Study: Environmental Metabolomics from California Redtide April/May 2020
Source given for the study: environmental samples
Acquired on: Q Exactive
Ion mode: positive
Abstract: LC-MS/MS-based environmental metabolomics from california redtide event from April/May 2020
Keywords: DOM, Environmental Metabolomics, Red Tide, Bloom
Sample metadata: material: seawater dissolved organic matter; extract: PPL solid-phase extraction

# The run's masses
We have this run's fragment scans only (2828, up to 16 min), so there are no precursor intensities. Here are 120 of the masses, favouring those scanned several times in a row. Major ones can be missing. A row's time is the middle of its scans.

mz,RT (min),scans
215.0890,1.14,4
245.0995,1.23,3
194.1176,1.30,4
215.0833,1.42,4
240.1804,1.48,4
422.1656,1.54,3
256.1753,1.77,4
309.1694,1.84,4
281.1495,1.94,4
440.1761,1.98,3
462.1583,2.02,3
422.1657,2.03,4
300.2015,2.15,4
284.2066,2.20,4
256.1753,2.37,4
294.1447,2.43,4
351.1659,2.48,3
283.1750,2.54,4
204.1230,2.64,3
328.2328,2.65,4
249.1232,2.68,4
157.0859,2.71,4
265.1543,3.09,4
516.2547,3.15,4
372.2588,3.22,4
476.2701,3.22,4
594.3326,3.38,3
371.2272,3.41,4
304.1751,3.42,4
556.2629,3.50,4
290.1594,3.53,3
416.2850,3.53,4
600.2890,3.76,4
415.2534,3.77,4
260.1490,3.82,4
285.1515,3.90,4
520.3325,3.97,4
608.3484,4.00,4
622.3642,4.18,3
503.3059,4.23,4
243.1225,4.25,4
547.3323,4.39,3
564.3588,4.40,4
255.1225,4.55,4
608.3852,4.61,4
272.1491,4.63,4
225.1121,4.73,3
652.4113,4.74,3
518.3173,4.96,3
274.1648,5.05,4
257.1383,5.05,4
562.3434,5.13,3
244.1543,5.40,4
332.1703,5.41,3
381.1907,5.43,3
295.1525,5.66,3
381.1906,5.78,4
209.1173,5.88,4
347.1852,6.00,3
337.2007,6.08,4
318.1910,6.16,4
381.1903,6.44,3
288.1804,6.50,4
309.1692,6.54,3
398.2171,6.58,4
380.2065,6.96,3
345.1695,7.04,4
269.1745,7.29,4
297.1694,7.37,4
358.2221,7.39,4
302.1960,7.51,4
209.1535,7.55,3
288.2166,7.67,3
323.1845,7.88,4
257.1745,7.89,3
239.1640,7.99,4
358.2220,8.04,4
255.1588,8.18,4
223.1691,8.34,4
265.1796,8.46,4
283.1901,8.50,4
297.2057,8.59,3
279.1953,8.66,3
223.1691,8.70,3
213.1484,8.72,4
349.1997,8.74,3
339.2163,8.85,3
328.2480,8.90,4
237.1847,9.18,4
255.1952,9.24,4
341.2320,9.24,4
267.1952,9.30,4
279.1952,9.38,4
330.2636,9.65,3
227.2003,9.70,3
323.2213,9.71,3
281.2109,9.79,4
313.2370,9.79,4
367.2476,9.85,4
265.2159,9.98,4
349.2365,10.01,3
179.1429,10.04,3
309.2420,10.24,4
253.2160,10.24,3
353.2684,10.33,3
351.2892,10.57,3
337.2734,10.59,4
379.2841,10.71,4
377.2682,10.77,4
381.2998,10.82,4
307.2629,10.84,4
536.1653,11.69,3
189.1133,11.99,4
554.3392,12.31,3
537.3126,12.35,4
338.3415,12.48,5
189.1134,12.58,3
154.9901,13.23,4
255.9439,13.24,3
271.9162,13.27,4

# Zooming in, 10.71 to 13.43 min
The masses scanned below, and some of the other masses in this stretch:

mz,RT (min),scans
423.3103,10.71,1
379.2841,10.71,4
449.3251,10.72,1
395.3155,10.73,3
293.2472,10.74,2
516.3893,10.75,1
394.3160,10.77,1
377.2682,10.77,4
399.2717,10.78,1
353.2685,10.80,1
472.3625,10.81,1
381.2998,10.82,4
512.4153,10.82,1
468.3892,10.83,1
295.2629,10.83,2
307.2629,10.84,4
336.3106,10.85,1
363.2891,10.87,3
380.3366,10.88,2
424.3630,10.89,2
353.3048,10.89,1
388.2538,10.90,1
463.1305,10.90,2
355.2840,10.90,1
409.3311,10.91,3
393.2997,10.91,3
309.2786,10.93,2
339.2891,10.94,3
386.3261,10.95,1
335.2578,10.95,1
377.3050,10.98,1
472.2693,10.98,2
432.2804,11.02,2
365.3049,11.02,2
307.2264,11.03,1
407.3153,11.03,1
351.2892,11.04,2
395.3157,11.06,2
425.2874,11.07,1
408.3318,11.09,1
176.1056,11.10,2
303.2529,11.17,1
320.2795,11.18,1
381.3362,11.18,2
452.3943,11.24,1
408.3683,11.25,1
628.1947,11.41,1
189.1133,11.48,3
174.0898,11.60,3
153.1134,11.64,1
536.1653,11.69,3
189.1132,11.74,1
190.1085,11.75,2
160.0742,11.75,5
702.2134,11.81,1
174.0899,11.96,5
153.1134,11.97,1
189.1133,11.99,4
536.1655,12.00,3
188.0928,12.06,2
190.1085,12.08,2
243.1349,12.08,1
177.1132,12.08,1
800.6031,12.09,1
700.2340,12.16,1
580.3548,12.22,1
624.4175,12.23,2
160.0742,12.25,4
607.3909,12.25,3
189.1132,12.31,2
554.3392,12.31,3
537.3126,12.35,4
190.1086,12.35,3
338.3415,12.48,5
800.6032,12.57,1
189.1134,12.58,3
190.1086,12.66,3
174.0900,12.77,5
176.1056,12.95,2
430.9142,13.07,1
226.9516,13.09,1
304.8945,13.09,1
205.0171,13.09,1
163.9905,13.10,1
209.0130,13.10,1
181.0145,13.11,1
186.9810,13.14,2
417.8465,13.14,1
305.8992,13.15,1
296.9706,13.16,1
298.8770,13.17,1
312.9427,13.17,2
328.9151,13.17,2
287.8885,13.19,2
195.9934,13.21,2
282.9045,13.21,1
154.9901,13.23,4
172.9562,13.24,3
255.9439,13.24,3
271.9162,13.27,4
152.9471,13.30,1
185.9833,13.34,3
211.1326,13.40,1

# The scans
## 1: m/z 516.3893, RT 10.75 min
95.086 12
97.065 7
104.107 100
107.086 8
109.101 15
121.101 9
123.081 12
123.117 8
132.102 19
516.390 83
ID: Best ion formula, uncertain: C28H54NO7+. The call may need more than this one scan.
Peak assignments:
  516.390 = C28H54NO7+ precursor
  109.101 = C8H13+
  107.086 = C8H11+
  97.065 = C6H9O+
  95.086 = C7H11+

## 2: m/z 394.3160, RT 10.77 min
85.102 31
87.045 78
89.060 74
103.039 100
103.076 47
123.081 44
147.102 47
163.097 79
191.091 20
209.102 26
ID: C20H44NO6+; most likely C20H40O6 as [M+NH4]+. No structure assigned.
Candidates for C20H40O6 [M+NH4]+, with the chance of each:
  2-[2-[2-(2-dodecoxyethoxy)ethoxy]ethoxy]acetic acid, CCCCCCCCCCCCOCCOCCOCCOCC(=O)O 0.37
  not listed 0.63
Peak assignments:
  209.102 = C8H17O6+
  191.091 = C8H15O5+
  163.097 = C7H15O4+
  147.102 = C7H15O3+
  103.076 = C5H11O2+
  103.039 = C4H7O3+
  89.060 = C4H9O2+
  87.045 = C4H7O2+
  85.102 = C6H13+

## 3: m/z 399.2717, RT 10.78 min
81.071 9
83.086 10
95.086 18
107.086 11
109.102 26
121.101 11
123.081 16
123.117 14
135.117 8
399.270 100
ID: Comes out with scan 2, and the two masses fit one molecule, C20H40O6, as [M+NH4]+ there and [M+Na]+ here. Going by this scan only: Small ions: 109.102 C8H13+, 107.086 C8H11+, 95.086 C7H11+, 83.086 C6H11+, 81.071 C6H9+. Ranked ion formulas (unconfirmed): C20H40NaO6+ 0.12; C26H39OS+ 0.10.

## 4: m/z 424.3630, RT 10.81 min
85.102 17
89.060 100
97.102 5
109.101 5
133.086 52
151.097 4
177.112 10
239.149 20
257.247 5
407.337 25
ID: [M+NH4]+ of C22H46O6; probably Laureth-5, CCCCCCCCCCCCOCCOCCOCCOCCOCCO or a near isomer. Class: Organooxygen compounds.
Peak assignments:
  407.337 = C22H47O6+ (NH3 lost)
  239.149 = C10H23O6+
  151.097 = C6H15O4+
  109.101 = C8H13+
  97.102 = C7H13+
  85.102 = C6H13+

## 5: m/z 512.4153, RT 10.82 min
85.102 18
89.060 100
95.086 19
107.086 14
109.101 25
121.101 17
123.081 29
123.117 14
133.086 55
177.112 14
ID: Tentatively Dodecylheptaglycol, CCCCCCCCCCCCOCCOCCOCCOCCOCCOCCOCCO or a related isomer (C26H54O8, [M+NH4]+).
Candidates for C26H54O8 [M+NH4]+, with the chance of each:
  Dodecylheptaglycol, CCCCCCCCCCCCOCCOCCOCCOCCOCCOCCOCCO 0.16
  not listed 0.84
Peak assignments:
  177.112 = C8H17O4+
  109.101 = C8H13+
  107.086 = C8H11+
  95.086 = C7H11+
  89.060 = C4H9O2+
  85.102 = C6H13+

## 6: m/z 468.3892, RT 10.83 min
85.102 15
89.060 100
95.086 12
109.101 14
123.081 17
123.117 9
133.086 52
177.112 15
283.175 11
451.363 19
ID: Precursor loses NH3 to 451.363. Small ions: 109.101 C8H13+, 95.086 C7H11+, 89.060 C4H9O2+, 85.102 C6H13+.

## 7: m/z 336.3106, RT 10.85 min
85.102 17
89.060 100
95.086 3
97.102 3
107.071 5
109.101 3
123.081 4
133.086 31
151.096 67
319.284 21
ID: [M+NH4]+ of C18H38O4; probably Triethylene Glycol Monododecyl Ether, CCCCCCCCCCCCOCCOCCOCCO or a near isomer. Class: Organooxygen compounds.
Peak assignments:
  151.096 = C6H15O4+
  107.071 = C4H11O3+
  85.102 = C6H13+

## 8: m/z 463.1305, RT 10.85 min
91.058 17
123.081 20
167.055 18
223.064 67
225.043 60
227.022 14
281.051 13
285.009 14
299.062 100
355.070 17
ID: No annotation.

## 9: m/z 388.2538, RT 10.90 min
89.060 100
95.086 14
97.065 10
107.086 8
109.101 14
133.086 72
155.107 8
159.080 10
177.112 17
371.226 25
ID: [M+NH4]+ of C16H34O9; probably Octaethylene glycol, OCCOCCOCCOCCOCCOCCOCCOCCO or a near isomer. Class: Organooxygen compounds.
Candidates for C16H34O9 [M+NH4]+, with the chance of each:
  Octaethylene glycol, OCCOCCOCCOCCOCCOCCOCCOCCO 0.48
  not listed 0.52
Peak assignments:
  177.112 = C8H17O4+
  159.080 = C11H11O+
  155.107 = C9H15O2+
  109.101 = C8H13+
  107.086 = C8H11+
  97.065 = C6H9O+
  95.086 = C7H11+
  89.060 = C4H9O2+

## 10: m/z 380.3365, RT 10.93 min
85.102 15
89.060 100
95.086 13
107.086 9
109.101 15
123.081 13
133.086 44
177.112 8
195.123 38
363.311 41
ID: [M+NH4]+ of C20H42O5; probably 3,6,9,12-Tetraoxatetracosan-1-ol, CCCCCCCCCCCCOCCOCCOCCOCCO or a near isomer. Class: Organooxygen compounds.
Peak assignments:
  363.311 = C20H43O5+ (NH3 lost)
  195.123 = C8H19O5+
  109.101 = C8H13+
  107.086 = C8H11+
  95.086 = C7H11+
  85.102 = C6H13+

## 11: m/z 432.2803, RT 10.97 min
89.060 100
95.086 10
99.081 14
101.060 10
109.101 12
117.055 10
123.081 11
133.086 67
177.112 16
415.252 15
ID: [M+NH4]+ of C18H38O10; probably Nonaethylene glycol, OCCOCCOCCOCCOCCOCCOCCOCCOCCO or a near isomer. Class: Organooxygen compounds.
Candidates for C18H38O10 [M+NH4]+, with the chance of each:
  Nonaethylene glycol, OCCOCCOCCOCCOCCOCCOCCOCCOCCO 0.41
  not listed 0.59
Peak assignments:
  177.112 = C8H17O4+
  117.055 = C5H9O3+
  109.101 = C8H13+
  101.060 = C5H9O2+
  99.081 = C6H11O+
  95.086 = C7H11+
  89.060 = C4H9O2+

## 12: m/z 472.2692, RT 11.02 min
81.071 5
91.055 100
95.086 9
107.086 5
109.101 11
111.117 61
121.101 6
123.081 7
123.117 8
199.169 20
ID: Tentatively CC(C)C(=O)OCC(C)(C)C(OC(=O)c1ccccc1C(=O)OCc1ccccc1)C(C)C or a related isomer (C27H34O6, [M+NH4]+).
Peak assignments:
  199.169 = C12H23O2+
  111.117 = C8H15+
  109.101 = C8H13+
  107.086 = C8H11+
  95.086 = C7H11+
  91.055 = C7H7+
  81.071 = C6H9+

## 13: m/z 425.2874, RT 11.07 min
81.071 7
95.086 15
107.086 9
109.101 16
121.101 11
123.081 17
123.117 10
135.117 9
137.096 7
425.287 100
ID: Small ions: 109.101 C8H13+, 107.086 C8H11+, 95.086 C7H11+, 81.071 C6H9+. Ranked ion formulas (unconfirmed): C22H42NaO6+ 0.12.

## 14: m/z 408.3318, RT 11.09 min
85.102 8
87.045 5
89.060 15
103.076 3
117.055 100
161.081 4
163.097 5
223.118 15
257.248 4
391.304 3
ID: [M+NH4]+ of C21H42O6; probably methyl 2-[2-[2-(2-dodecoxyethoxy)ethoxy]ethoxy]acetate, CCCCCCCCCCCCOCCOCCOCCOCC(=O)OC or a near isomer. Class: Carboxylic acids and derivatives.
Peak assignments:
  223.118 = C9H19O6+
  163.097 = C7H15O4+
  161.081 = C7H13O4+
  117.055 = C5H9O3+
  87.045 = C4H7O2+
  85.102 = C6H13+

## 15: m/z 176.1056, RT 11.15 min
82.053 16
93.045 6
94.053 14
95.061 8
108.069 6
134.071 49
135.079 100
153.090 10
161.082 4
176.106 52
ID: Small ions: 134.071 C7H8N3+.

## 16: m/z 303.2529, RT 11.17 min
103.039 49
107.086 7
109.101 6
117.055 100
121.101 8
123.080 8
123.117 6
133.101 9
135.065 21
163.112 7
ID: C17H35O4+; most likely C17H34O4 as [M+H]+. No structure assigned.
Peak assignments:
  163.112 = C11H15O+
  117.055 = C5H9O3+
  109.101 = C8H13+
  107.086 = C8H11+
  103.039 = C4H7O3+

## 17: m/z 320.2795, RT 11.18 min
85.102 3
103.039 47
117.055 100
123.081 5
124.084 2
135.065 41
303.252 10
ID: Elutes with scan 16, and the two masses fit one molecule, C17H34O4, as [M+H]+ there and [M+NH4]+ here. Tentatively methyl 2-(2-dodecoxyethoxy)acetate, CCCCCCCCCCCCOCCOCC(=O)OC or a related isomer (C17H34O4, [M+NH4]+).
Candidates for C17H34O4 [M+NH4]+, with the chance of each:
  methyl 2-(2-dodecoxyethoxy)acetate, CCCCCCCCCCCCOCCOCC(=O)OC 0.42
  not listed 0.58
Peak assignments:
  117.055 = C5H9O3+
  103.039 = C4H7O3+

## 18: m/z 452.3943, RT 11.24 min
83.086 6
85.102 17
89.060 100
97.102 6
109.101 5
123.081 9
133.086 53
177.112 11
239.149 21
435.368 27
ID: Tentatively CCCCCCCCCCCCCCOCCOCCOCCOCCOCCO or a related isomer (C24H50O6, [M+NH4]+).
Candidates for C24H50O6 [M+NH4]+, with the chance of each:
  CCCCCCCCCCCCCCOCCOCCOCCOCCOCCO 0.22
  not listed 0.78
Peak assignments:
  435.368 = C24H51O6+ (NH3 lost)
  109.101 = C8H13+
  97.102 = C7H13+
  85.102 = C6H13+
  83.086 = C6H11+

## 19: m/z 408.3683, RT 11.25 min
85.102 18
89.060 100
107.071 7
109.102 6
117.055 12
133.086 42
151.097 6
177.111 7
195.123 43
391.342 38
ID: Tentatively 2-[2-[2-(2-tetradecoxyethoxy)ethoxy]ethoxy]ethanol, CCCCCCCCCCCCCCOCCOCCOCCOCCO or a related isomer (C22H46O5, [M+NH4]+).
Peak assignments:
  391.342 = C22H47O5+ (NH3 lost)
  195.123 = C8H19O5+
  151.097 = C6H15O4+
  117.055 = C5H9O3+
  109.102 = C8H13+
  107.071 = C4H11O3+
  85.102 = C6H13+

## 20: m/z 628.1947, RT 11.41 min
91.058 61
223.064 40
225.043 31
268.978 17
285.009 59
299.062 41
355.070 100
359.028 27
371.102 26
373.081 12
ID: Likely siloxane background ion.

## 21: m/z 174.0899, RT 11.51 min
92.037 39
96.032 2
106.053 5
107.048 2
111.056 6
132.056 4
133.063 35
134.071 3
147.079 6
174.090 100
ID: Precursor loses HCN to 147.079. Small ions: 134.071 C7H8N3+, 132.056 C7H6N3+.

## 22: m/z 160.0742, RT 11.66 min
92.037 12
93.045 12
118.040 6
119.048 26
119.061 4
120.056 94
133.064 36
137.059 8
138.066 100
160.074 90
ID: Precursor loses HCN to 133.064. Small ions: 120.056 C6H6N3+, 118.040 C6H4N3+, 93.045 C5H5N2+.

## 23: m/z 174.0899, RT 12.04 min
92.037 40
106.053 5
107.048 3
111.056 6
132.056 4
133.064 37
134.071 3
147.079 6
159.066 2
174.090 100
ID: Precursor loses HCN to 147.079. Small ions: 134.071 C7H8N3+, 132.056 C7H6N3+.

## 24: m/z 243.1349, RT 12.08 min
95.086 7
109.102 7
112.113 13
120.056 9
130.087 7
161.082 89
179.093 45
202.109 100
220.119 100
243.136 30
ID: Composition C12H15N6+; not identified further. Another ion of the same compound would help confirm this.
Peak assignments:
  243.136 = C12H15N6+ precursor
  202.109 = C10H12N5+ (C2H3N lost)
  161.082 = C8H9N4+ (C4H6N2 lost)
  120.056 = C6H6N3+
  109.102 = C8H13+
  95.086 = C7H11+

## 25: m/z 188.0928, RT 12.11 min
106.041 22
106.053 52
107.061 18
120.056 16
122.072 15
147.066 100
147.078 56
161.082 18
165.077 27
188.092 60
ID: Precursor loses HCN to 161.082. Small ions: 147.066 C6H11O4+, 122.072 C6H8N3+, 120.056 C6H6N3+, 107.061 C6H7N2+.

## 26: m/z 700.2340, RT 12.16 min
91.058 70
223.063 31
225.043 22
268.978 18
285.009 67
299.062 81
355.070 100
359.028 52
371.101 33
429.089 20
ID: Likely siloxane background ion.

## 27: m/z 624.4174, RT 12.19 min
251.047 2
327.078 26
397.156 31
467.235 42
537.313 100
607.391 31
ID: C38H59NO4P+; most likely C38H55O4P as [M+NH4]+. No structure assigned.
Candidates for C38H55O4P [M+NH4]+, with the chance of each:
  CCC(C)(C)c1ccc(OP(=O)(Oc2ccccc2)Oc2ccc(C(C)(C)CC)cc2C(C)(C)CC)c(C(C)(C)CC)c1 (in silico) 0.12
  CCC(C)(C)c1ccc(OP(=O)(Oc2ccc(C(C)(C)CC)cc2)Oc2ccc(C(C)(C)CC)cc2C(C)(C)CC)cc1 (in silico) 0.03
  not listed 0.85
Peak assignments:
  607.391 = C38H56O4P+ (NH3 lost)
  537.313 = C33H46O4P+ (C5H13N lost)
  467.235 = C28H36O4P+
  397.156 = C23H26O4P+
  327.078 = C18H16O4P+

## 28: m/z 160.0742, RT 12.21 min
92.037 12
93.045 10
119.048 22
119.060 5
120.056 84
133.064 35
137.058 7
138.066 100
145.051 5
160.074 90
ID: Precursor loses HCN to 133.064. Small ions: 145.051 C7H5N4+, 120.056 C6H6N3+, 93.045 C5H5N2+.

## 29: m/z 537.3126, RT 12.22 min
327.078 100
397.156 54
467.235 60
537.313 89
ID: C33H46O4P+; most likely C33H45O4P as [M+H]+. No structure assigned.
Candidates for C33H45O4P [M+H]+, with the chance of each:
  tris[4-(2-methylbutan-2-yl)phenyl] phosphate, CCC(C)(C)c1ccc(OP(=O)(Oc2ccc(C(C)(C)CC)cc2)Oc2ccc(C(C)(C)CC)cc2)cc1 0.49
  tris[2-(2-methylbutan-2-yl)phenyl] phosphate, CCC(C)(C)c1ccccc1OP(=O)(Oc1ccccc1C(C)(C)CC)Oc1ccccc1C(C)(C)CC 0.03
  tris(4-pentan-3-ylphenyl) phosphate, CCC(CC)c1ccc(OP(=O)(Oc2ccc(C(CC)CC)cc2)Oc2ccc(C(CC)CC)cc2)cc1 0.03
  not listed 0.45
Peak assignments:
  537.313 = C33H46O4P+ precursor
  467.235 = C28H36O4P+ (C5H10 lost)
  397.156 = C23H26O4P+
  327.078 = C18H16O4P+

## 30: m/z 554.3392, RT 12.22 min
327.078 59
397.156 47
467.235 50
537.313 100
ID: Appears at about the same time as scan 29, and the two masses fit one molecule, C33H45O4P, as [M+H]+ there and [M+NH4]+ here. So this ion is probably C33H49NO4P+.
Candidates for C33H45O4P [M+NH4]+, with the chance of each:
  tris[4-(2-methylbutan-2-yl)phenyl] phosphate, CCC(C)(C)c1ccc(OP(=O)(Oc2ccc(C(C)(C)CC)cc2)Oc2ccc(C(C)(C)CC)cc2)cc1 0.46
  tris(4-pentylphenyl) phosphate, CCCCCc1ccc(OP(=O)(Oc2ccc(CCCCC)cc2)Oc2ccc(CCCCC)cc2)cc1 0.05
  not listed 0.49
Peak assignments:
  537.313 = C33H46O4P+ (NH3 lost)
  467.235 = C28H36O4P+ (C5H13N lost)
  397.156 = C23H26O4P+
  327.078 = C18H16O4P+

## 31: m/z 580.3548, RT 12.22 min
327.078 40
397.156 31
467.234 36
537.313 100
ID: Ranked ion formulas (unconfirmed): C35H51NO4P+ 0.20.

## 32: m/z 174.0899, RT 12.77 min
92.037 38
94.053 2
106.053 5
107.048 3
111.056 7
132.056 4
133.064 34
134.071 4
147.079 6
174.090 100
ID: Precursor loses HCN to 147.079. Small ions: 134.071 C7H8N3+, 132.056 C7H6N3+.

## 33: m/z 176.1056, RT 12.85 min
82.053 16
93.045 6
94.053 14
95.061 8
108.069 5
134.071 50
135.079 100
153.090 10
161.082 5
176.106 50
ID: Small ions: 134.071 C7H8N3+.

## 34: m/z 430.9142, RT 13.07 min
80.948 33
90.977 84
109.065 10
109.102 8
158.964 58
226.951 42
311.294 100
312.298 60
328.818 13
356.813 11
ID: Small ions: 109.102 C8H13+, 109.065 C7H9O+.

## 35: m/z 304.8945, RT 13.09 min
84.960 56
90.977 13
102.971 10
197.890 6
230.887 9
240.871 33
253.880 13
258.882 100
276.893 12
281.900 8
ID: Likely inorganic or metal-containing ion.

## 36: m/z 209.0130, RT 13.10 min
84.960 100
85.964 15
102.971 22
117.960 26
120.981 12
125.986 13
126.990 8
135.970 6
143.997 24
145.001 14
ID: Likely inorganic or metal-containing ion.

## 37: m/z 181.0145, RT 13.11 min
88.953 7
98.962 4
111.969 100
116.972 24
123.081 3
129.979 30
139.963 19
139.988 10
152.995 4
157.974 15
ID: Likely inorganic or metal-containing ion.

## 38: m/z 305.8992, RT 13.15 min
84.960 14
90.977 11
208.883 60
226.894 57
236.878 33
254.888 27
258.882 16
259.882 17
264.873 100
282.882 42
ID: Likely inorganic or metal-containing ion.

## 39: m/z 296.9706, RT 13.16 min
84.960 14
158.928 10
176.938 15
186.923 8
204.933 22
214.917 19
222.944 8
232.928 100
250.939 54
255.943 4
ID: Likely inorganic or metal-containing ion.

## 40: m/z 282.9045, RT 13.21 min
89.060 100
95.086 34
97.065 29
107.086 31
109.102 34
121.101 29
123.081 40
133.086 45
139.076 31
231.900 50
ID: Unassigned.

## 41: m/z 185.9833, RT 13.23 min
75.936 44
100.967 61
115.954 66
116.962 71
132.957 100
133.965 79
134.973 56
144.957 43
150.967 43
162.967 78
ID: Likely inorganic or metal-containing ion.

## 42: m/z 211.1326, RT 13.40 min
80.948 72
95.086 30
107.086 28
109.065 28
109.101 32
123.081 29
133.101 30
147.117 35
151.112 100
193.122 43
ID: Precursor loses H2O to 193.122, C2H4O2 to 151.112. Small ions: 151.112 C10H15O+, 109.101 C8H13+, 109.065 C7H9O+, 107.086 C8H11+, 95.086 C7H11+.

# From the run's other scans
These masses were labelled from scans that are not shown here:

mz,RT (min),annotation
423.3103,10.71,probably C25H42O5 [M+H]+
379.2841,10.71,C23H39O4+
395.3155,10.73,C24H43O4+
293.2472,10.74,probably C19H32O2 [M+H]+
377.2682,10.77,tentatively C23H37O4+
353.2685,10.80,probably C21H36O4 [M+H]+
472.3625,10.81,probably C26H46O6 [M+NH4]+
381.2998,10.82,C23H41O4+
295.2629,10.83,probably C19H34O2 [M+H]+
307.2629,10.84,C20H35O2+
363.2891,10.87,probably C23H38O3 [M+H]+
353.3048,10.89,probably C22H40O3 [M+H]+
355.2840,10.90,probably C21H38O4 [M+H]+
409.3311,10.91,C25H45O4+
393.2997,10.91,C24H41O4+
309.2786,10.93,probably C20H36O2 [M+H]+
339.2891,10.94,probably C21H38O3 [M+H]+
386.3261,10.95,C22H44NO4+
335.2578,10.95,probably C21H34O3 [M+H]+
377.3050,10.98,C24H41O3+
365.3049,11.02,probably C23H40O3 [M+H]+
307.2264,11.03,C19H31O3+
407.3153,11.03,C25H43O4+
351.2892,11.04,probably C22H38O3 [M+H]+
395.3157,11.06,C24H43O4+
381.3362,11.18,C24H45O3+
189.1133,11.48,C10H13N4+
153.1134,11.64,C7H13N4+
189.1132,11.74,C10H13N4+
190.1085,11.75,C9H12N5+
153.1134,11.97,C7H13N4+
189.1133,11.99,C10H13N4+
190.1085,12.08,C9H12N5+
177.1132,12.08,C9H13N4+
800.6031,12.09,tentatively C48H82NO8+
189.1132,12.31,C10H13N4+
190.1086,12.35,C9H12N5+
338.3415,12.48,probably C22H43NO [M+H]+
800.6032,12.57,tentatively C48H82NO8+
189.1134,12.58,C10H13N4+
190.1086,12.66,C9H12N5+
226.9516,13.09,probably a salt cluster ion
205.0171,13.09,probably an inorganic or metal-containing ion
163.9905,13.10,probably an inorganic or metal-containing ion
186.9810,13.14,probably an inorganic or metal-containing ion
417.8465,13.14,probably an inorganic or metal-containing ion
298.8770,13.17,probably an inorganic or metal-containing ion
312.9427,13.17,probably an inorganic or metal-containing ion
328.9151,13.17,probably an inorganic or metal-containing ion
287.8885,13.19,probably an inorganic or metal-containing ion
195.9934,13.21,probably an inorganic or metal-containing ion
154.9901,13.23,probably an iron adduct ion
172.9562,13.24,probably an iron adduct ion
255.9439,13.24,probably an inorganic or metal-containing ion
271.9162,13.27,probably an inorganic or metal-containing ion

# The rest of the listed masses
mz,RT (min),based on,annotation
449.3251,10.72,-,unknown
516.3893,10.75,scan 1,tentatively C28H54NO7+
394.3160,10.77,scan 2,probably C20H40O6 [M+NH4]+
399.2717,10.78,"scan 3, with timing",probably [M+Na]+ of the molecule that gives 394.3160 (C20H40O6)
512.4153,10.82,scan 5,"tentatively Dodecylheptaglycol or an isomer, C26H54O8 [M+NH4]+, usually a lab contaminant"
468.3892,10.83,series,"likely a PEG-type polymer or detergent, one of a series 44.026 Da apart in neutral mass"
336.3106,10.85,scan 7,"likely Triethylene Glycol Monododecyl Ether or an isomer, C18H38O4 [M+NH4]+, usually a lab contaminant"
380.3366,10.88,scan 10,"likely 3,6,9,12-Tetraoxatetracosan-1-ol or an isomer, C20H42O5 [M+NH4]+, usually a lab contaminant"
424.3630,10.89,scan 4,"likely Laureth-5 or an isomer, C22H46O6 [M+NH4]+, usually a lab contaminant"
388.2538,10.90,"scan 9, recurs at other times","likely Octaethylene glycol or an isomer, C16H34O9 [M+NH4]+, usually a lab contaminant (perhaps background, or a peak's tail)"
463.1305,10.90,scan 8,unknown
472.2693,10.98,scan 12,"tentatively CC(C)C(=O)OCC(C)(C)C(OC(=O)c1ccccc1C(=O)OCc1ccccc1)C(C)C or an isomer, C27H34O6 [M+NH4]+, usually a lab contaminant"
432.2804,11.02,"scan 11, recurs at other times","likely Nonaethylene glycol or an isomer, C18H38O10 [M+NH4]+, usually a lab contaminant (perhaps background, or a peak's tail)"
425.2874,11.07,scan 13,unknown
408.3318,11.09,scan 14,"likely methyl 2-[2-[2-(2-dodecoxyethoxy)ethoxy]ethoxy]acetate or an isomer, C21H42O6 [M+NH4]+, usually a lab contaminant"
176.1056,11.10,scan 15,unknown
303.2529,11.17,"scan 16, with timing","probably [M+H]+ of the molecule that gives 320.2795 (tentatively methyl 2-(2-dodecoxyethoxy)acetate or an isomer), usually a lab contaminant"
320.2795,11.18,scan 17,"tentatively methyl 2-(2-dodecoxyethoxy)acetate or an isomer, C17H34O4 [M+NH4]+, usually a lab contaminant"
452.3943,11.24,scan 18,"tentatively CCCCCCCCCCCCCCOCCOCCOCCOCCOCCO or an isomer, C24H50O6 [M+NH4]+, usually a lab contaminant"
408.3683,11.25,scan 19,"tentatively 2-[2-[2-(2-tetradecoxyethoxy)ethoxy]ethoxy]ethanol or an isomer, C22H46O5 [M+NH4]+, usually a lab contaminant"
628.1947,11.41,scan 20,probably a siloxane background ion
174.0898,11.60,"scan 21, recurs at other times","unknown (perhaps background, or a peak's tail)"
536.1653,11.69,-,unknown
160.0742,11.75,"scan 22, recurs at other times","unknown (perhaps background, or a peak's tail)"
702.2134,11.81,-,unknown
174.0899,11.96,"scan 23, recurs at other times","unknown (perhaps background, or a peak's tail)"
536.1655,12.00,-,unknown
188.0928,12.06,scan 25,unknown
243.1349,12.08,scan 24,probably C12H15N6+
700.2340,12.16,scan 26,probably a siloxane background ion
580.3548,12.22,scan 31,unknown
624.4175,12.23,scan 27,probably C38H55O4P [M+NH4]+
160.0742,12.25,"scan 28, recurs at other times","unknown (perhaps background, or a peak's tail)"
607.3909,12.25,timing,probably [M+H]+ of the molecule that gives 624.4175 (C38H55O4P)
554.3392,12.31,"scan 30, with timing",probably [M+NH4]+ of the molecule that gives 537.3126 (C33H45O4P)
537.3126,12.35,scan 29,probably C33H45O4P [M+H]+
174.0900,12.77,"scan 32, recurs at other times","unknown (perhaps background, or a peak's tail)"
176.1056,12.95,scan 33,unknown
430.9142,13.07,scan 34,unknown
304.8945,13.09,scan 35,probably an inorganic or metal-containing ion
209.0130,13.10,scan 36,probably an inorganic or metal-containing ion
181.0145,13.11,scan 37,probably an inorganic or metal-containing ion
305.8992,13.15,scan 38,probably an inorganic or metal-containing ion
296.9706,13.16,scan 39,probably an inorganic or metal-containing ion
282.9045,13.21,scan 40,unknown
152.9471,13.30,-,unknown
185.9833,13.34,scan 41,probably an inorganic or metal-containing ion
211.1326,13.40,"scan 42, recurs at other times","unknown (perhaps background, or a peak's tail)"

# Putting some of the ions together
- At 10.77 min, 2 masses probably come from one molecule, C20H40O6: 394.3160 [M+NH4]+ and 399.2717 [M+Na]+.
- At 11.18 min, 2 masses probably come from one molecule, tentatively methyl 2-(2-dodecoxyethoxy)acetate or an isomer (C17H34O4), usually a lab contaminant: 320.2795 [M+NH4]+ and 303.2529 [M+H]+.
- At 12.23 min, 2 masses probably come from one molecule, C38H55O4P: 624.4175 [M+NH4]+ and 607.3909 [M+H]+.
- At 12.35 min, 2 masses probably come from one molecule, C33H45O4P: 537.3126 [M+H]+ and 554.3392 [M+NH4]+.